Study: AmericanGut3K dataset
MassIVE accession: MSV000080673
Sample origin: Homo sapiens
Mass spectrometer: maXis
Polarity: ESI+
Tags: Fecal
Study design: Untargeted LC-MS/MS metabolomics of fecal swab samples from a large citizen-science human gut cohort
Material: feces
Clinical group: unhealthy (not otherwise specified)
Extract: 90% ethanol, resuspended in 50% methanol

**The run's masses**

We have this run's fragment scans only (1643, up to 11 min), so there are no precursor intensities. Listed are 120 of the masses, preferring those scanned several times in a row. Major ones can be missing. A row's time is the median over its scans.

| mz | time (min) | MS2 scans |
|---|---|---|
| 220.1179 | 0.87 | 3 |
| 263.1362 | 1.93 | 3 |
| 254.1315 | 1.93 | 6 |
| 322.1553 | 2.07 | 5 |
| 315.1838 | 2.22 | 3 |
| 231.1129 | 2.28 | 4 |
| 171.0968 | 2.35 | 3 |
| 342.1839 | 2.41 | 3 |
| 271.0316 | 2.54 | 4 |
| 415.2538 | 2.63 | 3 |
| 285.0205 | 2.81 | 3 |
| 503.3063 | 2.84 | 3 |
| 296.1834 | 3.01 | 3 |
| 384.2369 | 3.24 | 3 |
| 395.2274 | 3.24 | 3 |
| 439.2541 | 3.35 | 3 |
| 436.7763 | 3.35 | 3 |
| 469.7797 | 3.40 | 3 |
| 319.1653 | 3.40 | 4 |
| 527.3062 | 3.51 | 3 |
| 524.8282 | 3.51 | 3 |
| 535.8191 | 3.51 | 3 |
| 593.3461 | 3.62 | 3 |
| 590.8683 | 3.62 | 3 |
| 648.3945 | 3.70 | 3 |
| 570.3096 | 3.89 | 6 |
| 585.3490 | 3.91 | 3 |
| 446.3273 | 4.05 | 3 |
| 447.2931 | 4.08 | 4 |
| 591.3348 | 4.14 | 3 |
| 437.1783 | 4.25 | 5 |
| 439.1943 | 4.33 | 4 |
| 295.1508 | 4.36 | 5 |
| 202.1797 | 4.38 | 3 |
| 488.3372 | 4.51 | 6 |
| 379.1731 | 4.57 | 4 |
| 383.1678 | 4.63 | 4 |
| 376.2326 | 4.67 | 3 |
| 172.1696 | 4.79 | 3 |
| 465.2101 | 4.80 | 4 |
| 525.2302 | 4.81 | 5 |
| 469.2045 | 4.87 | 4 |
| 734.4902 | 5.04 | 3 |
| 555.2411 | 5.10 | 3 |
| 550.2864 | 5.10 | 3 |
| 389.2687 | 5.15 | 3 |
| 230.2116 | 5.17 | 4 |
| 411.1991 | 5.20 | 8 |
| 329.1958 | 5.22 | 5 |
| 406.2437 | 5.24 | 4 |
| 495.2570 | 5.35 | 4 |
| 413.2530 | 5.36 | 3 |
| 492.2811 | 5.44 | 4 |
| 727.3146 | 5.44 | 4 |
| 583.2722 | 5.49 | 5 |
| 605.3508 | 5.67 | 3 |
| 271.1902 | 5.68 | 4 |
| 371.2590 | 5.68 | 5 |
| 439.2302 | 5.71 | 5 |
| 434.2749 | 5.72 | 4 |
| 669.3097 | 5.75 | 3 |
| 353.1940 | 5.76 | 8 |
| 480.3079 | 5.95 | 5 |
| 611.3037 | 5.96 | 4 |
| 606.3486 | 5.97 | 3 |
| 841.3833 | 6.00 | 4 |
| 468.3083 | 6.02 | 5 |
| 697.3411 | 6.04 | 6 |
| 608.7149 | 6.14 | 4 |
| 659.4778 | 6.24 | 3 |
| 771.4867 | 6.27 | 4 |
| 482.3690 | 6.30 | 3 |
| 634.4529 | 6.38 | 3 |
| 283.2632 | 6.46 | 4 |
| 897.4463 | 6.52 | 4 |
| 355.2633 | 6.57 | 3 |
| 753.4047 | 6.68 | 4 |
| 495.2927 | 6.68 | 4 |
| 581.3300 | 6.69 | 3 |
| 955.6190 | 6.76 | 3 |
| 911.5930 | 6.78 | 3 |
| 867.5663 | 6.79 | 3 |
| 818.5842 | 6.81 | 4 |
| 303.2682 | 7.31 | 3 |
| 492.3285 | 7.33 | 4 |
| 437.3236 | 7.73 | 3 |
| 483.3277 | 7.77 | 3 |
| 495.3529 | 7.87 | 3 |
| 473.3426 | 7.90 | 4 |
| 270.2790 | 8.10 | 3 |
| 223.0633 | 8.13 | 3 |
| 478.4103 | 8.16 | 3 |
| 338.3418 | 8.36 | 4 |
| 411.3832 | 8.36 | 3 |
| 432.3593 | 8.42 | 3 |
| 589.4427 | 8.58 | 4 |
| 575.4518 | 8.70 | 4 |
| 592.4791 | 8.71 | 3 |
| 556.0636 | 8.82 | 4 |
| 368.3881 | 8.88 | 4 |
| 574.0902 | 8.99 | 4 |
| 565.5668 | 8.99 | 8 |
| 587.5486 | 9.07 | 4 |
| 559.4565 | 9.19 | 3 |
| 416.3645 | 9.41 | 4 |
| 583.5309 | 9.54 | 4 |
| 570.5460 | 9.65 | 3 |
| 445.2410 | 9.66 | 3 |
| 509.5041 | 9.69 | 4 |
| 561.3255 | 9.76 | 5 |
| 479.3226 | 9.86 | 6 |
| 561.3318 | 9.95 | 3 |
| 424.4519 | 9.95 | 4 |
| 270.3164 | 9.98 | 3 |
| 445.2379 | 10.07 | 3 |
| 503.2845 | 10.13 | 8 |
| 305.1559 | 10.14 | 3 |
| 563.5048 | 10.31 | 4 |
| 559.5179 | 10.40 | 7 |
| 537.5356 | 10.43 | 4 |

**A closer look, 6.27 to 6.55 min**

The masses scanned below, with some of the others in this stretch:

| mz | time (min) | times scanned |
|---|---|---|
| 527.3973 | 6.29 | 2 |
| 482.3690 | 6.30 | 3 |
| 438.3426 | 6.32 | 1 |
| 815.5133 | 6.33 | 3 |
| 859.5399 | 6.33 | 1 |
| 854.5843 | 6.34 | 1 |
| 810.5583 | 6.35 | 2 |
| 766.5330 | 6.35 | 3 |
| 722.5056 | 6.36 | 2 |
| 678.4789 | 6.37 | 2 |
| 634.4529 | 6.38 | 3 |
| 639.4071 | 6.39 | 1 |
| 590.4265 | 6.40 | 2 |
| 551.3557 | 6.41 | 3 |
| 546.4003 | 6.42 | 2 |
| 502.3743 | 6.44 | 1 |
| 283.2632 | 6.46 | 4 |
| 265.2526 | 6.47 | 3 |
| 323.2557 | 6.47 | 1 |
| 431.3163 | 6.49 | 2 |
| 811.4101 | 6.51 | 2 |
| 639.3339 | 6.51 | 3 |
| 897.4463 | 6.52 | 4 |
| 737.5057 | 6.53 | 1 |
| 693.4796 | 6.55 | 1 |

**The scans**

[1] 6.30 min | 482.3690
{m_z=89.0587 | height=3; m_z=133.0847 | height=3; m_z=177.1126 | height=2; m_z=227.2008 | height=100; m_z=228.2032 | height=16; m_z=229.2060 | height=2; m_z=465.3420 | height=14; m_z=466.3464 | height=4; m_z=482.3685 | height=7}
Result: Likely CCCCCCCCCCCC(=O)OCCOCCOCCOCCOCCOCCO or a close isomer (C24H48O8, [M+NH4]+). Likely class: Fatty Acyls.
Annotated peaks: 482.3685 = precursor; 465.3420 = C24H49O8+ (loss of NH3); 227.2008 = C14H27O2+

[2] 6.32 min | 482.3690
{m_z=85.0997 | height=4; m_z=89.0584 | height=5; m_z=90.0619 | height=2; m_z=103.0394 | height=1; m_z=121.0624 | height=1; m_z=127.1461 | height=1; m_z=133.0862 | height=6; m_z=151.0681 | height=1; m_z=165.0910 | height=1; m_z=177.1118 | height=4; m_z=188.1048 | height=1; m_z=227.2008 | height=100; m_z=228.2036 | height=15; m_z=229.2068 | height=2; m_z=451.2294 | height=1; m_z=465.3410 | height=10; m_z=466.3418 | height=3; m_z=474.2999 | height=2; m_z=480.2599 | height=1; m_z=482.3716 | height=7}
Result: Likely CCCCCCCCCCCC(=O)OCCOCCOCCOCCOCCOCCO or a close isomer (C24H48O8, [M+NH4]+). Likely class: Fatty Acyls.
Annotated peaks: 482.3716 = precursor; 465.3410 = C24H49O8+ (loss of NH3); 227.2008 = C14H27O2+; 133.0862 = C6H13O3+; 89.0584 = C4H9O2+

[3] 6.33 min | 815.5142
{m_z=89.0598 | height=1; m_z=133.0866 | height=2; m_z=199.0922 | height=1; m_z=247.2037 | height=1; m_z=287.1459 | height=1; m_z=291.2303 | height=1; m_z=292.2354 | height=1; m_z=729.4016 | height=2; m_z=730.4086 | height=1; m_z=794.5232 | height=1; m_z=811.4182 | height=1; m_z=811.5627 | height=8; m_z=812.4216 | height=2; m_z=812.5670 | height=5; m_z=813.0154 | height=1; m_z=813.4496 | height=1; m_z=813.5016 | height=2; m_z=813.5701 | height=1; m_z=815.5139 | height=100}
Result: Tentative composition C41H76NaO14+. Another ion of the same compound would help confirm this.

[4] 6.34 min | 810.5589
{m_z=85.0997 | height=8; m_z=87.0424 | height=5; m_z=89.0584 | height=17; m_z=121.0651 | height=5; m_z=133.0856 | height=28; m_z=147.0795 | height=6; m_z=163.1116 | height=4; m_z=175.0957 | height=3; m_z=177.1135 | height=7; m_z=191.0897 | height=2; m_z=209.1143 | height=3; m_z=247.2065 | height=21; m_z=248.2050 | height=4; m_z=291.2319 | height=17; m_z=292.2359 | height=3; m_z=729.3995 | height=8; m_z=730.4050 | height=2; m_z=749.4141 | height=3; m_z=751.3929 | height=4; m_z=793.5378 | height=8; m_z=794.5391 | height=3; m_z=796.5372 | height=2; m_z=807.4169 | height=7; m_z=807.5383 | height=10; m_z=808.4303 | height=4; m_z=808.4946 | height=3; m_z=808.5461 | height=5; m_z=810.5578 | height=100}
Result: Tentative composition C41H80NO14+. A better scan would help confirm this.

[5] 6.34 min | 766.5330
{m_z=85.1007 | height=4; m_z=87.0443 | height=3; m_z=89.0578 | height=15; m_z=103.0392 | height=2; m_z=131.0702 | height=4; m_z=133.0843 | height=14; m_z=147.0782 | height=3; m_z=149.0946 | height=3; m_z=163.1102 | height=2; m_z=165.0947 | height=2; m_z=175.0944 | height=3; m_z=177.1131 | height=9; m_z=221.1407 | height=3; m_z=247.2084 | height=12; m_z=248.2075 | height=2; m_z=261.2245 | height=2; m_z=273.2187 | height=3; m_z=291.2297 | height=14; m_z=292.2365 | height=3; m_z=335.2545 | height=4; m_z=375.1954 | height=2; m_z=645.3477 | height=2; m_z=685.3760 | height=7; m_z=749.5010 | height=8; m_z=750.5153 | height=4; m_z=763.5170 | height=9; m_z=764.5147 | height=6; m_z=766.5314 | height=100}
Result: Tentative composition C39H76NO13+.

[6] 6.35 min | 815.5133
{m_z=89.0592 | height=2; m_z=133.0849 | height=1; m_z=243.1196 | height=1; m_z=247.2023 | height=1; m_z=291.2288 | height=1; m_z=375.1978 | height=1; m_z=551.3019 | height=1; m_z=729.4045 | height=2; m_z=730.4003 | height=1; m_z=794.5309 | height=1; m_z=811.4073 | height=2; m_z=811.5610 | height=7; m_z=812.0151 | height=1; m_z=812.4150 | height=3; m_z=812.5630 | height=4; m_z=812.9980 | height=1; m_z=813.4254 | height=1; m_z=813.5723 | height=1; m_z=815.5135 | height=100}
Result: Tentative composition C41H76NaO14+. Another ion of the same compound would help confirm this.

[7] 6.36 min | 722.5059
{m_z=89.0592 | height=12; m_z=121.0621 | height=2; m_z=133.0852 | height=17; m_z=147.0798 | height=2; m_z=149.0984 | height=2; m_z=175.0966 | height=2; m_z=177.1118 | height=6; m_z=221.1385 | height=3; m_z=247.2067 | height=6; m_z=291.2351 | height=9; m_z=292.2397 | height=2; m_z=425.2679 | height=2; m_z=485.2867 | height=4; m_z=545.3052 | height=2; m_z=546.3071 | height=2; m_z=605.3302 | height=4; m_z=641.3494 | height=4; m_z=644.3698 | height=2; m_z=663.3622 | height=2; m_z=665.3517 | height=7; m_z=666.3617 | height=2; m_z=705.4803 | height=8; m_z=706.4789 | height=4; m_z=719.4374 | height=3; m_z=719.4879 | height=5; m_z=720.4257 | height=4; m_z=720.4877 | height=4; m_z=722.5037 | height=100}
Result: Tentatively CCCCCCCCCc1ccc(OCCOCCOCCOCCOCCOCCOCCOCCOCCOCCOCCO)cc1 (C37H68O12, [M+NH4]+).

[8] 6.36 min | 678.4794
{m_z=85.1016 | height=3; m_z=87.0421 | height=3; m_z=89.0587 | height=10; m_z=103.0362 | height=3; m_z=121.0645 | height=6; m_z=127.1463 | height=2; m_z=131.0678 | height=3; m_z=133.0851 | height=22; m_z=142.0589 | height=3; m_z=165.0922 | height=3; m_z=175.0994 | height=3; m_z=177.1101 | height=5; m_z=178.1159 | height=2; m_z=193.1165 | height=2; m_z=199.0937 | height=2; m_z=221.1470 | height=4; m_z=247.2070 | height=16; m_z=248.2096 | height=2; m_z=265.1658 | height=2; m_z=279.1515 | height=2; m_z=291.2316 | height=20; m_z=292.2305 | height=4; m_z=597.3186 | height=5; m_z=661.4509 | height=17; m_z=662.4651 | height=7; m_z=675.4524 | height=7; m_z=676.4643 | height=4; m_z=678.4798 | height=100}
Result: Ion C35H68NO11+, likely [M+NH4]+ of C35H64O11; structure open.
Annotated peaks: 678.4798 = precursor; 661.4509 = C35H65O11+ (loss of NH3); 291.2316 = C19H31O2+; 175.0994 = C11H13NO+•; 133.0851 = C6H13O3+; 121.0645 = C8H9O+; 89.0587 = C4H9O2+; 85.1016 = C6H13+
Candidates for C35H64O11 [M+NH4]+, with the chance of each: CCCCCCCCCc1ccc(OCCOCCOCCOCCOCCOCCOCCOCCOCCOCCO)cc1: 0.26; CCCCCCC(C)(C)c1ccc(OCCOCCOCCOCCOCCOCCOCCOCCOCCOCCO)cc1: 0.19; something else: 0.55

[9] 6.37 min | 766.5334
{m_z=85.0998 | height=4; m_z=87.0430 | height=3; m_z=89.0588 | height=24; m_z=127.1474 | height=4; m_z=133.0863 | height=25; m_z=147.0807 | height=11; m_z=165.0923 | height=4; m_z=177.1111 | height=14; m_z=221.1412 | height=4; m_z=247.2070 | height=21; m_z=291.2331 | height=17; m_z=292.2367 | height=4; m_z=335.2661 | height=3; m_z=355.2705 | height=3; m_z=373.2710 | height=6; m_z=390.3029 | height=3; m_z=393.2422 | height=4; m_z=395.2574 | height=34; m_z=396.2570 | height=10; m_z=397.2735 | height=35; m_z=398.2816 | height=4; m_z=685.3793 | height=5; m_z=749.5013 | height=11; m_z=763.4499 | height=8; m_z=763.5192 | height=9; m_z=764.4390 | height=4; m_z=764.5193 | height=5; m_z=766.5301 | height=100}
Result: Tentative composition C39H76NO13+.
Annotated peaks: 766.5301 = precursor; 749.5013 = C39H73O13+ (loss of NH3); 398.2816 = C29H36N+; 397.2735 = C26H37O3+; 396.2570 = C18H38NO8+; 395.2574 = C26H35O3+; 393.2422 = C26H33O3+; 373.2710 = C24H37O3+; 221.1412 = C13H19NO2+•; 177.1111 = C8H17O4+; 147.0807 = C10H11O+; 133.0863 = C6H13O3+; 127.1474 = C9H19+; 89.0588 = C4H9O2+; 87.0430 = C4H7O2+; 85.0998 = C6H13+

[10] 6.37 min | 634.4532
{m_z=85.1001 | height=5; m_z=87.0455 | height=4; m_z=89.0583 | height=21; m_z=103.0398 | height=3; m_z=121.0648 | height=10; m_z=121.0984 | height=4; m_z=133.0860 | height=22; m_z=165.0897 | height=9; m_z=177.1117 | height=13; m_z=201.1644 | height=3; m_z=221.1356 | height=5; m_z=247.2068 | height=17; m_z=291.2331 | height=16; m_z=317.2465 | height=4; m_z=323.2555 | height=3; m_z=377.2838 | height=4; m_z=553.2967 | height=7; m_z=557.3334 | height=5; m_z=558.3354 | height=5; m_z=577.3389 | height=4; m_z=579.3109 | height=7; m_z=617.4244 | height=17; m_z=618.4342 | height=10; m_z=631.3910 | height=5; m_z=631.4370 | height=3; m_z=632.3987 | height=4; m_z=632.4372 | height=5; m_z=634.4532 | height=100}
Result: Tentatively Nonoxynol-9, CCCCCCCCCc1ccc(OCCOCCOCCOCCOCCOCCOCCOCCOCCO)cc1 (C33H60O10, [M+NH4]+).

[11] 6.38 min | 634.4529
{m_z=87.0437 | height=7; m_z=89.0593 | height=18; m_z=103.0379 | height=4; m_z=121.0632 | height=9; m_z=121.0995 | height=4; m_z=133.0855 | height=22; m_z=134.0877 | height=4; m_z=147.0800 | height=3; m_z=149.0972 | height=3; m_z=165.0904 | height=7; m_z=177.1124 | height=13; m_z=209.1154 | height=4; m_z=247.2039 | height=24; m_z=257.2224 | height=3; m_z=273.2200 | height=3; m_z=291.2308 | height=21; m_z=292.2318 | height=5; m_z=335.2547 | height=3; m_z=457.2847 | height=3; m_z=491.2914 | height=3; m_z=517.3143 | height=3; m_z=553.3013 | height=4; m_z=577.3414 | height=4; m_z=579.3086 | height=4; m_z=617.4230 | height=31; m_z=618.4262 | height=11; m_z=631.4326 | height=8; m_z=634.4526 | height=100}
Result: Tentatively Nonoxynol-9, CCCCCCCCCc1ccc(OCCOCCOCCOCCOCCOCCOCCOCCOCCO)cc1 (C33H60O10, [M+NH4]+).
Annotated peaks: 634.4526 = precursor; 617.4230 = C33H61O10+ (loss of NH3); 335.2547 = C21H35O3+; 291.2308 = C19H31O2+; 273.2200 = C19H29O+; 247.2039 = C17H27O+; 209.1154 = C12H17O3+; 177.1124 = C8H17O4+; 165.0904 = C10H13O2+; 147.0800 = C10H11O+; 133.0855 = C6H13O3+; 103.0379 = C4H7O3+; 89.0593 = C4H9O2+; 87.0437 = C4H7O2+
Candidates for C33H60O10 [M+NH4]+, with the chance of each: Nonoxynol-9, CCCCCCCCCc1ccc(OCCOCCOCCOCCOCCOCCOCCOCCOCCO)cc1: 0.51; CCC(C)CCC(CC)c1ccc(OCCOCCOCCOCCOCCOCCOCCOCCOCCO)cc1: 0.07; CCC(C)CC(C)(CC)c1ccc(OCCOCCOCCOCCOCCOCCOCCOCCOCCO)cc1: 0.06; CCCCCCC(C)(C)c1ccc(OCCOCCOCCOCCOCCOCCOCCOCCOCCO)cc1: 0.05; something else: 0.31

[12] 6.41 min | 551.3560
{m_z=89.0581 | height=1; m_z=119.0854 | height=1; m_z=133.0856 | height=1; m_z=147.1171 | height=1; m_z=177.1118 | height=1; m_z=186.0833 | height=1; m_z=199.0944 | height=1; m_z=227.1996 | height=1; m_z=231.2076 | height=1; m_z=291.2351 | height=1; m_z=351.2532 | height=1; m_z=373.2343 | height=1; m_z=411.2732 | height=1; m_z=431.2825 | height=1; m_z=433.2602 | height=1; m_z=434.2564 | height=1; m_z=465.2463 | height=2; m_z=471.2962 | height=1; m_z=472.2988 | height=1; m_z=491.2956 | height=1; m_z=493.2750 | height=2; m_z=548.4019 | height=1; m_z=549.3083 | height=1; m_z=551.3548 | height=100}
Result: Tentative composition C29H52NaO8+. Another ion of the same compound would help confirm this.
Annotated peaks: 551.3548 = precursor; 493.2750 = C25H42NaO8+ (loss of C4H10); 491.2956 = C26H44NaO7+ (loss of C3H8O); 471.2962 = C25H43O8+ (loss of C4H9Na); 465.2463 = C23H38NaO8+ (loss of C6H14); 411.2732 = C23H39O6+; 373.2343 = C21H34NaO4+; 351.2532 = C21H35O4+; 227.1996 = C14H27O2+; 147.1171 = C11H15+; 119.0854 = C9H11+

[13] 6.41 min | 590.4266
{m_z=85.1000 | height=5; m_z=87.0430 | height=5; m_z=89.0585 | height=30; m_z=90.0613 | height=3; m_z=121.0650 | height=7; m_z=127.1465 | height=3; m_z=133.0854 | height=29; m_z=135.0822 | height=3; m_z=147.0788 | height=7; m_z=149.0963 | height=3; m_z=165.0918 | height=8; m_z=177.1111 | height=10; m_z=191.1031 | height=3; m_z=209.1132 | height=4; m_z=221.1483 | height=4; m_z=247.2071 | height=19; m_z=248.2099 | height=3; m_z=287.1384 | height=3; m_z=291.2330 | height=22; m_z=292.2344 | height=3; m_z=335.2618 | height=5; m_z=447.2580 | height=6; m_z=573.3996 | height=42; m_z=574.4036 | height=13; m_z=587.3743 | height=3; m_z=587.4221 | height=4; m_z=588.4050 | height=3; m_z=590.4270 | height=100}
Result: Ion C31H60NO9+, likely [M+NH4]+ of C31H56O9; structure open.
Annotated peaks: 590.4270 = precursor; 573.3996 = C31H57O9+ (loss of NH3); 447.2580 = C22H39O9+; 149.0963 = C10H13O+; 121.0650 = C8H9O+; 87.0430 = C4H7O2+; 85.1000 = C6H13+
Candidates for C31H56O9 [M+NH4]+, with the chance of each: CCCCCCC(C)(C)c1ccc(OCCOCCOCCOCCOCCOCCOCCOCCO)cc1: 0.19; CCCCCCCCCc1ccc(OCCOCCOCCOCCOCCOCCOCCOCCO)cc1: 0.18; something else: 0.63

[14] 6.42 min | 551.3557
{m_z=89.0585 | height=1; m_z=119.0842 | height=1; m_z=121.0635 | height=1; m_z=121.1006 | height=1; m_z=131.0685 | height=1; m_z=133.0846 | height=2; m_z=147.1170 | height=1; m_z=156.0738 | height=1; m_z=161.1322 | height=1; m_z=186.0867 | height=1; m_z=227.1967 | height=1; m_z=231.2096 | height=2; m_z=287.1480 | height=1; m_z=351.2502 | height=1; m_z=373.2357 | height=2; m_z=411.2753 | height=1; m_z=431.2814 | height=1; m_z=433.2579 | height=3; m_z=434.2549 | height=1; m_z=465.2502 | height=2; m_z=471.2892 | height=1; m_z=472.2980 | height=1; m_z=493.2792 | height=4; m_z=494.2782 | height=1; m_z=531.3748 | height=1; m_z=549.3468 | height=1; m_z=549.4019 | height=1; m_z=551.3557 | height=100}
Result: Ion formula C29H52NaO8+; adduct and structure open. Another ion of the same compound would help confirm this.

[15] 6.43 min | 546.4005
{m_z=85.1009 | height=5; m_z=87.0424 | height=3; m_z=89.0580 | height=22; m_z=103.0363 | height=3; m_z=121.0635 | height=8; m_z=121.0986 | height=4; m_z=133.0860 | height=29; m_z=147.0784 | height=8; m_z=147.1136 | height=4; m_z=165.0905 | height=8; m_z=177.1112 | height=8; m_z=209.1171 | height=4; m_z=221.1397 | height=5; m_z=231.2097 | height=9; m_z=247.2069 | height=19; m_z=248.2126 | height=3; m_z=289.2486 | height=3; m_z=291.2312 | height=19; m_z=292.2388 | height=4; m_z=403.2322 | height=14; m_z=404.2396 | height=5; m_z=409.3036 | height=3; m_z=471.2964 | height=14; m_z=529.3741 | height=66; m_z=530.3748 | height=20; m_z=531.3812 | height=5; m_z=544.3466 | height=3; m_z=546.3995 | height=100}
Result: Ion C29H56NO8+, likely [M+NH4]+ of C29H52O8; structure open.
Annotated peaks: 546.3995 = precursor; 529.3741 = C29H53O8+ (loss of NH3); 403.2322 = C20H35O8+; 291.2312 = C19H31O2+; 231.2097 = C17H27+; 209.1171 = C12H17O3+; 165.0905 = C10H13O2+; 121.0635 = C8H9O+; 85.1009 = C6H13+
Candidates for C29H52O8 [M+NH4]+, with the chance of each: CCCCCCC(C)(C)c1ccc(OCCOCCOCCOCCOCCOCCOCCO)cc1: 0.21; CCCCCCCCCc1ccc(OCCOCCOCCOCCOCCOCCOCCO)cc1: 0.12; something else: 0.67

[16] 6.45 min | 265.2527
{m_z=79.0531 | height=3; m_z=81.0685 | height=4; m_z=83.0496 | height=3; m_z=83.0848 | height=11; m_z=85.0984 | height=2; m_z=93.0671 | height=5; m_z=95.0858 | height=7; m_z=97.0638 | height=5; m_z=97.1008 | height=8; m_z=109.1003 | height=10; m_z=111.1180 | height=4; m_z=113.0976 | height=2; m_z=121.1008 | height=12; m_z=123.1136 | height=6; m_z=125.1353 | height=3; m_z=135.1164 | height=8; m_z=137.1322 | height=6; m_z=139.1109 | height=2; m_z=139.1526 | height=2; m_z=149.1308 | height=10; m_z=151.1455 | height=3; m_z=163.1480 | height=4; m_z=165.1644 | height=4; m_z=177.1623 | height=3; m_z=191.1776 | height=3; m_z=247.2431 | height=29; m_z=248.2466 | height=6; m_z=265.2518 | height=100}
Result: Ion formula C18H33O+; adduct and structure open. Likely class: Fatty Acyls.
Annotated peaks: 265.2518 = precursor; 191.1776 = C14H23+ (loss of C4H10O); 177.1623 = C13H21+ (loss of C5H12O); 163.1480 = C12H19+; 139.1109 = C9H15O+; 137.1322 = C10H17+; 135.1164 = C10H15+; 121.1008 = C9H13+; 109.1003 = C8H13+; 97.1008 = C7H13+; 97.0638 = C6H9O+; 95.0858 = C7H11+; 83.0848 = C6H11+; 83.0496 = C5H7O+; 81.0685 = C6H9+; 79.0531 = C6H7+

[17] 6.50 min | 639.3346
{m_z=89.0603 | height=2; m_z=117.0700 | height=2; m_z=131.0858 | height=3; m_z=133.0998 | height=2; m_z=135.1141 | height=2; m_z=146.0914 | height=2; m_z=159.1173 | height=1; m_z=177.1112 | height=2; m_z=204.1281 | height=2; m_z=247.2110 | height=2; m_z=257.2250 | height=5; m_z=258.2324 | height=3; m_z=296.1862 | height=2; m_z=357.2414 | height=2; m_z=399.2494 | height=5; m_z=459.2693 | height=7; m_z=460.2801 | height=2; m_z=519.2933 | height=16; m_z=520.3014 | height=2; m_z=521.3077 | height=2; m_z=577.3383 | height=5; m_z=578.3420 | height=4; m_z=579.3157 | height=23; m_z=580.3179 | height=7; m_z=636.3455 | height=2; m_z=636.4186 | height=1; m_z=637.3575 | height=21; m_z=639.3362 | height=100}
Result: Tentative composition C31H52NaO12+. A better scan would help confirm this.
Annotated peaks: 639.3362 = precursor; 579.3157 = C31H47O10+; 578.3420 = C30H51NaO9+•; 459.2693 = C25H40NaO6+; 399.2494 = C23H36NaO4+; 357.2414 = C23H33O3+; 257.2250 = C19H29+; 177.1112 = C8H17O4+; 133.0998 = C10H13+; 131.0858 = C10H11+; 117.0700 = C9H9+; 89.0603 = C4H9O2+

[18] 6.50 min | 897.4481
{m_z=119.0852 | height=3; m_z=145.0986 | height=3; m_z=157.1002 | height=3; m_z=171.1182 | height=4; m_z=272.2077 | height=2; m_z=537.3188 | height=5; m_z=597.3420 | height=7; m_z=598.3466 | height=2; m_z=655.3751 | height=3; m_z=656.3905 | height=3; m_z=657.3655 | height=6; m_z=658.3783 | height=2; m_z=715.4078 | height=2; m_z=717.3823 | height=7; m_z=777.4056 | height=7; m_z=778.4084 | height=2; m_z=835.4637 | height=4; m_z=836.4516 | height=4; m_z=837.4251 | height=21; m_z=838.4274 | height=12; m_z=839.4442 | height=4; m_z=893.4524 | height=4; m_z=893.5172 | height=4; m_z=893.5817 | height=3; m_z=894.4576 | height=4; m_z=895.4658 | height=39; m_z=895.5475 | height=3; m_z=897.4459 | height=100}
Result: Tentative composition C43H70NaO18+. A better scan would help confirm this.
Annotated peaks: 897.4459 = precursor; 839.4442 = C43H67O16+; 836.4516 = C42H69NaO15+•; 777.4056 = C41H61O14+; 655.3751 = C36H56NaO9+; 157.1002 = C12H13+; 119.0852 = C9H11+

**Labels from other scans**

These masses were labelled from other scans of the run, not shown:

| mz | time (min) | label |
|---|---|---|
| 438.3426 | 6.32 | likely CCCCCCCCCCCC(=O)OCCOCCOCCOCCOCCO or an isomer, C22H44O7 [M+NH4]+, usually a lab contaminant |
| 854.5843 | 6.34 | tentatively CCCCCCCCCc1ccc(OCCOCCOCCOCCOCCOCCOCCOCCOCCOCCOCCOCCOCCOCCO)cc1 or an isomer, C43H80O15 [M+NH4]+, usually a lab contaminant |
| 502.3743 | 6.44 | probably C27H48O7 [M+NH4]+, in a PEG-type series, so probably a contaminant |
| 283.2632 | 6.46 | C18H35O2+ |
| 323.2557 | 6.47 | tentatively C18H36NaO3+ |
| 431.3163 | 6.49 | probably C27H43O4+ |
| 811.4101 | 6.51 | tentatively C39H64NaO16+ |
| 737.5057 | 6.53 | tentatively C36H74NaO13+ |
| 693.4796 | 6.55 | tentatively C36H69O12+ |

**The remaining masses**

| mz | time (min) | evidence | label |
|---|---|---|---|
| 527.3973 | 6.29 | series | likely an ethoxylated polymer, one of a series with steps of C2H4O |
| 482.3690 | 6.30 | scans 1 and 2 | likely CCCCCCCCCCCC(=O)OCCOCCOCCOCCOCCOCCO or an isomer, C24H48O8 [M+NH4]+, usually a lab contaminant |
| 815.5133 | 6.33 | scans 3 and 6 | tentatively C41H76NaO14+ |
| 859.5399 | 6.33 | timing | probably [M+Na]+ of the molecule that gives 854.5843 (C43H80O15), usually a lab contaminant |
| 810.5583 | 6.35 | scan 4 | tentatively C41H80NO14+, in a PEG-type series, so probably a contaminant |
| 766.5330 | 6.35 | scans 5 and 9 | tentatively C39H76NO13+, in a PEG-type series, so probably a contaminant |
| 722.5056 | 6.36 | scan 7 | tentatively CCCCCCCCCc1ccc(OCCOCCOCCOCCOCCOCCOCCOCCOCCOCCOCCO)cc1, C37H68O12 [M+NH4]+, usually a lab contaminant |
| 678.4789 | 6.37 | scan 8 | probably C35H64O11 [M+NH4]+, in a PEG-type series, so probably a contaminant |
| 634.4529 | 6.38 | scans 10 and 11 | tentatively Nonoxynol-9, C33H60O10 [M+NH4]+, usually a lab contaminant |
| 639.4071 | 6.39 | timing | probably [M+Na]+ of the molecule that gives 634.4529 (tentatively Nonoxynol-9), usually a lab contaminant |
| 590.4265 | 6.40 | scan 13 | probably C31H56O9 [M+NH4]+, in a PEG-type series, so probably a contaminant |
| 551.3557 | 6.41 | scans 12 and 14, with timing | probably [M+Na]+ of the molecule that gives 546.4003 (C29H52O8), in a PEG-type series, so probably a contaminant |
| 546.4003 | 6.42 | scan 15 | probably C29H52O8 [M+NH4]+, in a PEG-type series, so probably a contaminant |
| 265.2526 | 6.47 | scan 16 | C18H33O+ |
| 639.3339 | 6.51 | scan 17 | tentatively C31H52NaO12+ |
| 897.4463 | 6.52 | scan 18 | tentatively C43H70NaO18+ |

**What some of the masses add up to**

- At 6.34 min, 2 masses probably come from one molecule, tentatively CCCCCCCCCc1ccc(OCCOCCOCCOCCOCCOCCOCCOCCOCCOCCOCCOCCOCCOCCO)cc1 or an isomer (C43H80O15), usually a lab contaminant: 854.5843 [M+NH4]+ and 859.5399 [M+Na]+.
- At 6.38 min, 2 masses probably come from one molecule, tentatively Nonoxynol-9 (C33H60O10), usually a lab contaminant: 634.4529 [M+NH4]+ and 639.4071 [M+Na]+.
- At 6.42 min, 2 masses probably come from one molecule, C29H52O8, in a PEG-type series, so probably a contaminant: 546.4003 [M+NH4]+ and 551.3557 [M+Na]+.